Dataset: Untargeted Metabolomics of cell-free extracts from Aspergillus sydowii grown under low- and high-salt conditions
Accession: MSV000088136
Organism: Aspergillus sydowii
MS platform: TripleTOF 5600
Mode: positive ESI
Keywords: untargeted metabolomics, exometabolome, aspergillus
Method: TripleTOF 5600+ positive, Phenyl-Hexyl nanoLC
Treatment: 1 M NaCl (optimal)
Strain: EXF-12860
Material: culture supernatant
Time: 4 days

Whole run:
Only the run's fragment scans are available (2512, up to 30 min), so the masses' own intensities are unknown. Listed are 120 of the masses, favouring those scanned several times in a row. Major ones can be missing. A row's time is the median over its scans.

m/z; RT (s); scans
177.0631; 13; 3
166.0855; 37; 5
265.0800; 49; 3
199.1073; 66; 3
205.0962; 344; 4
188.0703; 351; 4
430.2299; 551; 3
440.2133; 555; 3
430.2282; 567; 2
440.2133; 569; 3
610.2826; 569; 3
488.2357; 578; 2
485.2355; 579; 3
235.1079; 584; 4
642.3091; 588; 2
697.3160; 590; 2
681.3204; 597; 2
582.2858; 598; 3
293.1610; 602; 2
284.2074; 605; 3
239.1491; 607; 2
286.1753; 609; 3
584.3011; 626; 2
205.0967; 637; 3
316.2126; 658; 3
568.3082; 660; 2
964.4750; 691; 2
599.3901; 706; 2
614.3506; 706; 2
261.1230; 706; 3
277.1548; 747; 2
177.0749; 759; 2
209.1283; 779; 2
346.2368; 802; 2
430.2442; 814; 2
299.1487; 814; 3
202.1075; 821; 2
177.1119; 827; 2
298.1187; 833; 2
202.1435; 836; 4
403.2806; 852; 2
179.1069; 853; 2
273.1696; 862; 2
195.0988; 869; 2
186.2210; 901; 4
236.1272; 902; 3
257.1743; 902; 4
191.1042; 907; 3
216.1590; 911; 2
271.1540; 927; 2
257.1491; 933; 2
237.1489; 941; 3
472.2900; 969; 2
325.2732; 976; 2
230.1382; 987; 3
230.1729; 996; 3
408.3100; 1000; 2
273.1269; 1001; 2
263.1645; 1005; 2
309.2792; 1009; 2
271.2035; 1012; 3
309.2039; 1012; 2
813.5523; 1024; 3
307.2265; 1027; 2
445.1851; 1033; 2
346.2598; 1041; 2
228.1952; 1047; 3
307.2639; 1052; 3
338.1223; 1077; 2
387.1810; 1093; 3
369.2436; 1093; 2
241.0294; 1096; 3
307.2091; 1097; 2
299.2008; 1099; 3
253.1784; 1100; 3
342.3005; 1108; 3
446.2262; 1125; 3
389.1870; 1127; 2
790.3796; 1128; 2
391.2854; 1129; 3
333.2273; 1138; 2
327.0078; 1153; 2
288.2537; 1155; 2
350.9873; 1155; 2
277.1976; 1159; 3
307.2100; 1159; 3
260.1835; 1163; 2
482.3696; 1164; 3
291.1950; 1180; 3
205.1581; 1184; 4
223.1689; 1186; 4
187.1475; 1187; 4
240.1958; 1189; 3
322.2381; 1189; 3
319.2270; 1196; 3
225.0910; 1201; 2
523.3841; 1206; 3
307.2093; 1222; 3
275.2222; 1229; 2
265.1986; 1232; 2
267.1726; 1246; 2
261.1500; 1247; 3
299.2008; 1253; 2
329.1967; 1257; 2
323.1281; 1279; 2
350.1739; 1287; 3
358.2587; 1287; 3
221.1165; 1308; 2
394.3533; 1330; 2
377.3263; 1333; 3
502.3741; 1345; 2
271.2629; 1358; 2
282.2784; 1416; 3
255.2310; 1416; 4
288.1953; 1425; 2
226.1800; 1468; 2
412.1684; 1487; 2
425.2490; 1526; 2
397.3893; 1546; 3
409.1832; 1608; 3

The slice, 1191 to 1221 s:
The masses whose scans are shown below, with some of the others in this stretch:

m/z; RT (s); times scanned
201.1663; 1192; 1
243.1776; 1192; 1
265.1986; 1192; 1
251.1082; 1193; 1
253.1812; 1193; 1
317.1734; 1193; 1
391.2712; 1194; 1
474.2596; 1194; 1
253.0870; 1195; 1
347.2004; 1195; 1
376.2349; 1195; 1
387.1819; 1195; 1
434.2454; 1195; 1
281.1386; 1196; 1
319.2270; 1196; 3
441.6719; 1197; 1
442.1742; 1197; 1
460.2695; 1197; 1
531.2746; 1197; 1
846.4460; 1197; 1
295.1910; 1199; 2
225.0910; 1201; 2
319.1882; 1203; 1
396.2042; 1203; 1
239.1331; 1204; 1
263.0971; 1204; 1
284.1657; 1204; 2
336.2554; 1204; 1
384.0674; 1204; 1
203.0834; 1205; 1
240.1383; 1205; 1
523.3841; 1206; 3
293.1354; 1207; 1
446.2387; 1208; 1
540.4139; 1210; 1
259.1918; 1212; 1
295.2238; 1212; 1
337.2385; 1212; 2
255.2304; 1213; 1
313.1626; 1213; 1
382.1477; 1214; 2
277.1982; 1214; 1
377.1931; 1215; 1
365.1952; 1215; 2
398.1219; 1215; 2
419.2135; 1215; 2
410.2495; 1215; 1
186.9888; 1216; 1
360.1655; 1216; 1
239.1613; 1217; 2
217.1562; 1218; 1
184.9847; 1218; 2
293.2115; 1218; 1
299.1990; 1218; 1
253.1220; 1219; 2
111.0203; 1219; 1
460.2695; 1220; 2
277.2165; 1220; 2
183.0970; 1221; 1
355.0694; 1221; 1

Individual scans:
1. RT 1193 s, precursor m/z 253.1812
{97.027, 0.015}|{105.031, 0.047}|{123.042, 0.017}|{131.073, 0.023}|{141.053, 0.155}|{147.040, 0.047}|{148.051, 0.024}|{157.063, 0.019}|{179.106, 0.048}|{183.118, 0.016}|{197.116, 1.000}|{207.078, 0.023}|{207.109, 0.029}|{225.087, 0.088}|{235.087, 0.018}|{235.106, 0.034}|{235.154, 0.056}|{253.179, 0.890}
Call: Candidate ion formulas, none certain: C15H25O3+, score 0.30.

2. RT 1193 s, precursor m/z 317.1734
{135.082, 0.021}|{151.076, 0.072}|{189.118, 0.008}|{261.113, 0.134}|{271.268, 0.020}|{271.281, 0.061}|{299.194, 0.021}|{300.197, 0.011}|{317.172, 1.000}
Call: Tentative composition C17H26NaO4+. Another ion of the same compound would help confirm this.

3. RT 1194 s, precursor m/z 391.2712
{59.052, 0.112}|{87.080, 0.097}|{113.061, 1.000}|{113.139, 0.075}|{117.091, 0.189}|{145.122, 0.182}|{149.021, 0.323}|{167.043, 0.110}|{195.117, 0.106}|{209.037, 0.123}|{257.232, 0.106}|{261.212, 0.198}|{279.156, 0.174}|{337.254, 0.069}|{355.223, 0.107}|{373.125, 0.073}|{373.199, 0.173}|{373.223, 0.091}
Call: Candidate ion formulas, none certain: C21H35N4O3+, score 0.25.

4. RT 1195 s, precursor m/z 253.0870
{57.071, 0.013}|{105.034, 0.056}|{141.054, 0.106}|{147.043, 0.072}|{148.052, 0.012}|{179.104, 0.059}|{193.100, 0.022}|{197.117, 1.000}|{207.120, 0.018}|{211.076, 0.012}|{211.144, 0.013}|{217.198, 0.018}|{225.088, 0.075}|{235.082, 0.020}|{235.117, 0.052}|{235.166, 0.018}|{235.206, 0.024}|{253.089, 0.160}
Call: No annotation.

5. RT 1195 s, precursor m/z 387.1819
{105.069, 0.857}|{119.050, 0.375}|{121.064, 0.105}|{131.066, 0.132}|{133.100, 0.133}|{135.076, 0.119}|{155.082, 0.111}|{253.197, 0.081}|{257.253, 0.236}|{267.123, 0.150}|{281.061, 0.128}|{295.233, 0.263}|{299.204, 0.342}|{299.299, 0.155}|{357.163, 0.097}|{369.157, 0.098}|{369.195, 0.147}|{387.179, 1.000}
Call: Tentative composition C22H27O6+.
Candidates for C22H26O6 [M+H]+, with the chance of each:
- Cc1ccc(C2OC3COC(c4ccc(C)cc4)OC3C(C(O)CO)O2)cc1: 0.43
- none of these: 0.57
Annotated peaks:
- 387.179 C22H27O6+ (precursor)
- 299.204 C20H27O2+ (loss of C2O4)
- 267.123 C14H19O5+
- 253.197 C19H25+
- 121.064 C8H9O+
- 119.050 C8H7O+
- 105.069 C8H9+

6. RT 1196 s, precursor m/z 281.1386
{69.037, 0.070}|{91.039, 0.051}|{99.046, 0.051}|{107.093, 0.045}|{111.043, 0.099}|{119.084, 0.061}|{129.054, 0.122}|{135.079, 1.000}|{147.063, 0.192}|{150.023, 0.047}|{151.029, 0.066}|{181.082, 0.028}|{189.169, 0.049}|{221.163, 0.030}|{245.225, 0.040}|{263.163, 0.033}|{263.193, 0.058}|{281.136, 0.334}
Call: The ion is C15H21O5+. This scan alone may not settle the call. Much of the strong signal is not assigned to this ion.

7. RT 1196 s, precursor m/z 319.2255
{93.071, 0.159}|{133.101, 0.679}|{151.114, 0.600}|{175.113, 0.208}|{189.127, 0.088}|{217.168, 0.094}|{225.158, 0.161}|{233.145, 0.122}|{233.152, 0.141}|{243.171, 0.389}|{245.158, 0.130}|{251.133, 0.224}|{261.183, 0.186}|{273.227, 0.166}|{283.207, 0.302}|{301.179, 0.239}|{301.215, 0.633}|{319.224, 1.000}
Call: Tentative composition C20H31O3+.
Annotated peaks:
- 319.224 C20H31O3+ (precursor)
- 301.215 C20H29O2+ (loss of H2O)
- 283.207 C20H27O+ (loss of 2 H2O)
- 261.183 C17H25O2+ (loss of C3H6O)
- 233.152 C15H21O2+ (loss of C5H10O)
- 189.127 C13H17O+
- 175.113 C12H15O+
- 133.101 C10H13+
- 93.071 C7H9+

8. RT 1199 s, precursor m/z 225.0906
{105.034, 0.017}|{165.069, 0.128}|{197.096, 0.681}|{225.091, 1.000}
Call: The ion is C15H13O2+.
Candidates for C15H14O3 [M+H-H2O]+, with the chance of each:
- methyl 2-hydroxy-2,2-diphenylacetate, COC(=O)C(O)(c1ccccc1)c1ccccc1: 0.49
- none of these: 0.51
Annotated peaks:
- 225.091 C15H13O2+ (precursor)
- 197.096 C14H13O+ (loss of CO)
- 165.069 C13H9+ (loss of C2H4O2)

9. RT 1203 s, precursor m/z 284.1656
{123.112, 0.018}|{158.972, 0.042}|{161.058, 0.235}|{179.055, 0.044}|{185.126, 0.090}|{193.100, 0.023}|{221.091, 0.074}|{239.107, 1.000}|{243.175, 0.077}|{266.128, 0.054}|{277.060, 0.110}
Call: The ion is C18H22NO2+. This scan alone may not settle the call.
Annotated peaks:
- 239.107 C16H15O2+ (loss of C2H7N)

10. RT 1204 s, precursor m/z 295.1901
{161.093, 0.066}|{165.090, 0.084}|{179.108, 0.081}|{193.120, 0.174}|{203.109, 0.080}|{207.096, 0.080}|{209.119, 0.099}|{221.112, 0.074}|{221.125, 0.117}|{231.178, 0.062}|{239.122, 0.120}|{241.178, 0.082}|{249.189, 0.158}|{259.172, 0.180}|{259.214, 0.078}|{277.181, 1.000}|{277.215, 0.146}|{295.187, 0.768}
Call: Neutral losses: H2O to 277.181. Candidate ion formulas, none certain: C17H27O4+, score 0.88. Top candidate: [M+H]+ of C17H26O4. If C17H27O4+: peaks explained: 277.181 C17H25O3+, 259.172 C17H23O2+, 241.178 C14H25O3+, 209.119 C12H17O3+, 179.108 C11H15O2+, 165.090 C10H13O2+.

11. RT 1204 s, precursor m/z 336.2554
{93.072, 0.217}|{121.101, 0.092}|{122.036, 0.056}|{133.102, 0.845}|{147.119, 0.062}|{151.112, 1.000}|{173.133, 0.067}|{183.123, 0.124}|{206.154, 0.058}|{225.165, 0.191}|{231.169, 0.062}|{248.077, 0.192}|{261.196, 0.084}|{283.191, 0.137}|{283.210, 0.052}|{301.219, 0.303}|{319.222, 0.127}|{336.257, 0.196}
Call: Tentative composition C20H34NO3+.
Annotated peaks:
- 336.257 C20H34NO3+ (precursor)
- 301.219 C20H29O2+ (loss of H2O + NH3)
- 225.165 C17H21+
- 206.154 C13H20NO+
- 173.133 C13H17+
- 151.112 C10H15O+
- 133.102 C10H13+
- 121.101 C9H13+

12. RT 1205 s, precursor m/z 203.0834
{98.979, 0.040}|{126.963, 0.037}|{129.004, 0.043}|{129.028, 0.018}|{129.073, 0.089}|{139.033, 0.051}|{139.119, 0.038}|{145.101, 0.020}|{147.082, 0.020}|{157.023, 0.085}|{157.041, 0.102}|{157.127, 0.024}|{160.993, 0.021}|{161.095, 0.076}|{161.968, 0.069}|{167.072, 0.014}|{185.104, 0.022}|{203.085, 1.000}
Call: Neutral losses: C2H6O to 157.041.

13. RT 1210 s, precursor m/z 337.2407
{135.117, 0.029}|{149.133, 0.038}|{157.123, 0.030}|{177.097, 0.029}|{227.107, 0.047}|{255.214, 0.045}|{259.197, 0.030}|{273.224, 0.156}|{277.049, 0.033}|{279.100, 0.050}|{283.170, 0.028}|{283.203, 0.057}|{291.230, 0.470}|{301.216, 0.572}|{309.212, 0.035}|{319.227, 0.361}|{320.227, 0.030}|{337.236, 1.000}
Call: Ion C20H33O4+, likely [M+H]+ of C20H32O4; structure open. This scan alone may not settle the call.
Annotated peaks:
- 337.236 C20H33O4+ (precursor)
- 319.227 C20H31O3+ (loss of H2O)
- 301.216 C20H29O2+ (loss of 2 H2O)
- 291.230 C19H31O2+ (loss of CH2O2)
- 273.224 C19H29O+ (loss of CH2O2 + H2O)
- 157.123 C9H17O2+
- 149.133 C11H17+
- 135.117 C10H15+

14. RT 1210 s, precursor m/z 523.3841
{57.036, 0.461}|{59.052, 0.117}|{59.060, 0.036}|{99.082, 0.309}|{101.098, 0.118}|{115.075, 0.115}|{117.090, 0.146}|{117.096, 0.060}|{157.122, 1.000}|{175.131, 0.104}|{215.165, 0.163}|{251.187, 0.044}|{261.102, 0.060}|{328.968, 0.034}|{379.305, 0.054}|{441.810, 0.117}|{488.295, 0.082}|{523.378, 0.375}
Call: Tentative composition C27H55O9+. Another ion of the same compound would help confirm this.
Annotated peaks:
- 379.305 C20H43O6+
- 251.187 C12H27O5+
- 215.165 C12H23O3+
- 157.122 C9H17O2+
- 117.090 C6H13O2+
- 115.075 C6H11O2+
- 99.082 C6H11O+

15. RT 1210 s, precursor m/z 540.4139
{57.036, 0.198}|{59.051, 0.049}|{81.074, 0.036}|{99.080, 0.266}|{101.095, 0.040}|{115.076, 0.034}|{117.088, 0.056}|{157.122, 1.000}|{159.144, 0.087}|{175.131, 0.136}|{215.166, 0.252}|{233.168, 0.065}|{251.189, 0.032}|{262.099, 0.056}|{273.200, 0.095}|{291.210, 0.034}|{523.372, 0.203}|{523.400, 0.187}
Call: The ion is C27H58NO9+. Likely class: Organooxygen compounds.
Annotated peaks:
- 175.131 C9H19O3+
- 157.122 C9H17O2+
- 101.095 C6H13O+
- 99.080 C6H11O+
- 59.051 C3H7O+

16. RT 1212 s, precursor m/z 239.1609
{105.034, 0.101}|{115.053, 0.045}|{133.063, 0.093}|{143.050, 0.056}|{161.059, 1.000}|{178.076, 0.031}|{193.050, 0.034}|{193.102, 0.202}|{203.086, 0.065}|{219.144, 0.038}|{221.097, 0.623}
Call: The ion is C12H24NaO3+. Another ion of the same compound would help confirm this.

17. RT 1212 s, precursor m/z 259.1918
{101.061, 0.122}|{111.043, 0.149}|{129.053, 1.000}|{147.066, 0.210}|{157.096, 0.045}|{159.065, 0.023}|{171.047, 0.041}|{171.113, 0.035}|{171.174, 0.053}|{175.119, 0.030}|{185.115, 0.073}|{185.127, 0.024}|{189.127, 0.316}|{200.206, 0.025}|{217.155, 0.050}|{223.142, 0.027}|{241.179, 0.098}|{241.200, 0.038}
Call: Tentatively Mono(2-ethylhexyl) adipate, CCCCC(CC)COC(=O)CCCCC(=O)O or a related isomer (C14H26O4, [M+H]+). This scan alone may not settle the call.
Candidates for C14H26O4 [M+H]+, with the chance of each:
- Mono(2-ethylhexyl) adipate, CCCCC(CC)COC(=O)CCCCC(=O)O: 0.29
- Diisobutyl adipate, CC(C)COC(=O)CCCCC(=O)OCC(C)C: 0.03
- none of these: 0.68
Annotated peaks:
- 241.179 C14H25O3+ (loss of H2O)
- 189.127 C13H17O+
- 171.174 C11H23O+ (loss of C3H4O3)
- 147.066 C6H11O4+
- 129.053 C6H9O3+
- 111.043 C6H7O2+
- 101.061 C5H9O2+

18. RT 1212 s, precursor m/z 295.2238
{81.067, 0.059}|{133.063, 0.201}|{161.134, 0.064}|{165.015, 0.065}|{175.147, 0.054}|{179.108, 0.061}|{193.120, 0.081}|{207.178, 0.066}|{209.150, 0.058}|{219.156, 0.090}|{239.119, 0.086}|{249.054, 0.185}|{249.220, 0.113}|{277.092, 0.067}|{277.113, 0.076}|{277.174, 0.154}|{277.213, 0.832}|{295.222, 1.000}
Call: Neutral losses: H2O to 277.213, CH2O2 to 249.220. By mass alone: 161.134 C12H17+. Candidate ion formulas, none certain: C16H32NaO3+, score 0.11.

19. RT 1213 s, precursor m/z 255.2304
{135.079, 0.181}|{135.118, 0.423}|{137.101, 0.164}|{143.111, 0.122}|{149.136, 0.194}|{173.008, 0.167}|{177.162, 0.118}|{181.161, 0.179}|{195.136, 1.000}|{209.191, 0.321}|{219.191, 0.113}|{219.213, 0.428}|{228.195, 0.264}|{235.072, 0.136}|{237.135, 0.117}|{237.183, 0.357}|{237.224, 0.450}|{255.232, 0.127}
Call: The ion is C16H31O2+. This scan alone may not settle the call.

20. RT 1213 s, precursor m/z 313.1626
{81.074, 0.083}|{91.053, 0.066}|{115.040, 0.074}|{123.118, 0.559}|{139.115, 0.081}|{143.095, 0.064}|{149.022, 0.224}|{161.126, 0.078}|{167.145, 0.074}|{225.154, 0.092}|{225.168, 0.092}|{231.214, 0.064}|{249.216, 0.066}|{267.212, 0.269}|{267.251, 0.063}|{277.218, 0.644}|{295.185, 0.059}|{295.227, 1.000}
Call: Tentative composition C14H26NaO6+. This spectrum alone may not be enough to confirm it.

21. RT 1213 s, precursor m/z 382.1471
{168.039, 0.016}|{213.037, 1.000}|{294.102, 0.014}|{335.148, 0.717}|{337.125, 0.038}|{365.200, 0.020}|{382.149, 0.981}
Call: Tentative composition C16H25NNaO8+.
Annotated peaks:
- 382.149 C16H25NNaO8+ (precursor)
- 213.037 C7H10NaO6+

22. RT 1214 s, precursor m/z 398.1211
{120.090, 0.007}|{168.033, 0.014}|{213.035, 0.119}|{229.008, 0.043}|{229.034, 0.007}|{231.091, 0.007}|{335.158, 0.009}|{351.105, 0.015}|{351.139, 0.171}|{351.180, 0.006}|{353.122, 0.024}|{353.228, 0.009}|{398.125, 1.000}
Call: Candidate ion formulas, none certain: C17H24N3O4S2+, score 0.13.

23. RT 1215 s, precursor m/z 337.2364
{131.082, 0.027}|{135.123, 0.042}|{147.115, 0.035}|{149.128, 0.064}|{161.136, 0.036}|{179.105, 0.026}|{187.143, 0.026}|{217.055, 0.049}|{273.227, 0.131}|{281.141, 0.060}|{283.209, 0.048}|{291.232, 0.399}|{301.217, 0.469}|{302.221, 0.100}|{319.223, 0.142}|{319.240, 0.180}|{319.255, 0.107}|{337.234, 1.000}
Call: Ion C20H33O4+, likely [M+H]+ of C20H32O4; structure open.
Annotated peaks:
- 337.234 C20H33O4+ (precursor)
- 301.217 C20H29O2+ (loss of 2 H2O)
- 291.232 C19H31O2+ (loss of CH2O2)
- 283.209 C20H27O+ (loss of 3 H2O)
- 179.105 C11H15O2+
- 147.115 C11H15+

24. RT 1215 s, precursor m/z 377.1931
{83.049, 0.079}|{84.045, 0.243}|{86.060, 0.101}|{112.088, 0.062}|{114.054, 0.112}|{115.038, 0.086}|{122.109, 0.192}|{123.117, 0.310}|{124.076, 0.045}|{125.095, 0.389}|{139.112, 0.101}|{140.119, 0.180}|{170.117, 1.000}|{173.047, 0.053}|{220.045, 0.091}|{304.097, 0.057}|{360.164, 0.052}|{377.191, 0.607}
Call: By mass alone: 86.060 C4H8NO+, 84.045 C4H6NO+. Often a marker: 84.045 (glutamate or glutamine fragment); isomers are possible. Candidate ion formulas, none certain: C17H33N2O3S2+, score 0.25; C16H29N2O8+, score 0.15.

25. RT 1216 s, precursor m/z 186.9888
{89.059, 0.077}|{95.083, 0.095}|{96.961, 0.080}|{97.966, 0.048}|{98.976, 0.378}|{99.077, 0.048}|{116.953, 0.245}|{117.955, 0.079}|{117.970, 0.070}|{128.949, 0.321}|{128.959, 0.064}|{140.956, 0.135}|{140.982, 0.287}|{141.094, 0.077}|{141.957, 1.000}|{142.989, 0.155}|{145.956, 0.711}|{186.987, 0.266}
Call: Likely inorganic or metal-containing ion.

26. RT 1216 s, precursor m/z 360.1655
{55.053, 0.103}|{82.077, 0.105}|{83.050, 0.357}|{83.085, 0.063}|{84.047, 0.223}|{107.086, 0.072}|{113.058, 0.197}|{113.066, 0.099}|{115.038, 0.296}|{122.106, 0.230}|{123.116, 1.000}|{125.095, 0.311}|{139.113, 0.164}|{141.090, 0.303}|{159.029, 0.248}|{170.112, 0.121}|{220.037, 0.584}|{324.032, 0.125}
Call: By mass alone: 139.113 C9H15O+, 107.086 C8H11+, 83.085 C6H11+.

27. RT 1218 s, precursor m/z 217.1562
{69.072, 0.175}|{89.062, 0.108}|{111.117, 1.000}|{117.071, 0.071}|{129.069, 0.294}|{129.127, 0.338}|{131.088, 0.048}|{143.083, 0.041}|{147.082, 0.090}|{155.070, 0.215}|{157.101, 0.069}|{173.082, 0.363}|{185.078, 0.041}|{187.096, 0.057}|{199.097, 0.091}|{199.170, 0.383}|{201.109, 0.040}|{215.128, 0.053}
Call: By mass alone: 111.117 C8H15+, 69.072 C5H9+.

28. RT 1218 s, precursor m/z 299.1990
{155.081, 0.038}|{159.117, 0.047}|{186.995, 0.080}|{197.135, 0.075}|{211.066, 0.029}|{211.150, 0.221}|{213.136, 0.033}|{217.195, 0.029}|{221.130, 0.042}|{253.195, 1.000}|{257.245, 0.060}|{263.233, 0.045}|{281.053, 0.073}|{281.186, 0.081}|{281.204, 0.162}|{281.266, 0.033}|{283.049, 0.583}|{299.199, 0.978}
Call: Ion C20H27O2+, likely [M+H]+ of C20H26O2; structure open. This scan alone may not settle the call.
Annotated peaks:
- 299.199 C20H27O2+ (precursor)
- 253.195 C19H25+ (loss of CH2O2)
- 211.150 C16H19+ (loss of C4H8O2)
- 197.135 C15H17+
- 159.117 C12H15+

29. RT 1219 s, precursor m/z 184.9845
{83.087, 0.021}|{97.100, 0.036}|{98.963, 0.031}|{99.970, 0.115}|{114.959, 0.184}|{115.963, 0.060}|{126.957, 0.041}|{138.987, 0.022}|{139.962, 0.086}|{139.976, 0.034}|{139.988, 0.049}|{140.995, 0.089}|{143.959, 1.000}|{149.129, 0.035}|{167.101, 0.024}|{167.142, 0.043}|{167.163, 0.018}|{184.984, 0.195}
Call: Likely inorganic or metal-containing ion.

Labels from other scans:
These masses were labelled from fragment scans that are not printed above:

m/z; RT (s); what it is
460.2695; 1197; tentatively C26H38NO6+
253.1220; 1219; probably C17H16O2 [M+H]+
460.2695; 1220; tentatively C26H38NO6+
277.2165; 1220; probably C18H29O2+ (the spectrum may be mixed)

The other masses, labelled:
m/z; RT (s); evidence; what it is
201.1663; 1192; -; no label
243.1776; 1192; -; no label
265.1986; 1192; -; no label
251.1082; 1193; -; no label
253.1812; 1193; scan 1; no label
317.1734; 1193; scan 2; tentatively C17H26NaO4+
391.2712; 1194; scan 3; no label
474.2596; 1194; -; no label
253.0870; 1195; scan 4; no label
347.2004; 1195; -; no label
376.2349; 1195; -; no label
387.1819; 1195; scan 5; tentatively C22H27O6+
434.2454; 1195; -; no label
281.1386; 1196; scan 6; probably C15H21O5+ (the spectrum may be mixed)
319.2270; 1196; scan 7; tentatively C20H31O3+
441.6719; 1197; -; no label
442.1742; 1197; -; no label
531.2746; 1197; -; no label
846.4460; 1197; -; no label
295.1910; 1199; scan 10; no label
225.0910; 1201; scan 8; C15H13O2+
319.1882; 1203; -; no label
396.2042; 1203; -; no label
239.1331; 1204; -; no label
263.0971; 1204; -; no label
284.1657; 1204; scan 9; probably C18H22NO2+
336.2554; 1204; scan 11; tentatively C20H34NO3+
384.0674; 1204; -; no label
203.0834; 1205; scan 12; no label
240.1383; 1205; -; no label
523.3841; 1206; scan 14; tentatively C27H55O9+
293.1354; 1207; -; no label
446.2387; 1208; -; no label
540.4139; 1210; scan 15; C27H58NO9+
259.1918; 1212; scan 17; tentatively Mono(2-ethylhexyl) adipate or an isomer, C14H26O4 [M+H]+, usually a lab contaminant
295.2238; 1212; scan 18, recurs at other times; no label (perhaps background, or a peak's tail)
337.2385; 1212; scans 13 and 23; probably C20H32O4 [M+H]+
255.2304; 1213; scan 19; probably C16H31O2+
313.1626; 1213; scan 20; tentatively C14H26NaO6+
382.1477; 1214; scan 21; tentatively C16H25NNaO8+
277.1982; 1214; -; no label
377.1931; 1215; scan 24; no label
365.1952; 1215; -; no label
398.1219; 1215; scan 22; no label
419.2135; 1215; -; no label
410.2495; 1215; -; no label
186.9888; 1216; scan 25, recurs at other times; probably an inorganic or metal-containing ion (perhaps background, or a peak's tail)
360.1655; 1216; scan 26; no label
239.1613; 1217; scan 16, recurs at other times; probably C12H24NaO3+ (perhaps background, or a peak's tail)
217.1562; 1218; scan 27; no label
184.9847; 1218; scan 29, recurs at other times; probably an inorganic or metal-containing ion (perhaps background, or a peak's tail)
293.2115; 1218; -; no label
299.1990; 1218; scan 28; probably C20H26O2 [M+H]+
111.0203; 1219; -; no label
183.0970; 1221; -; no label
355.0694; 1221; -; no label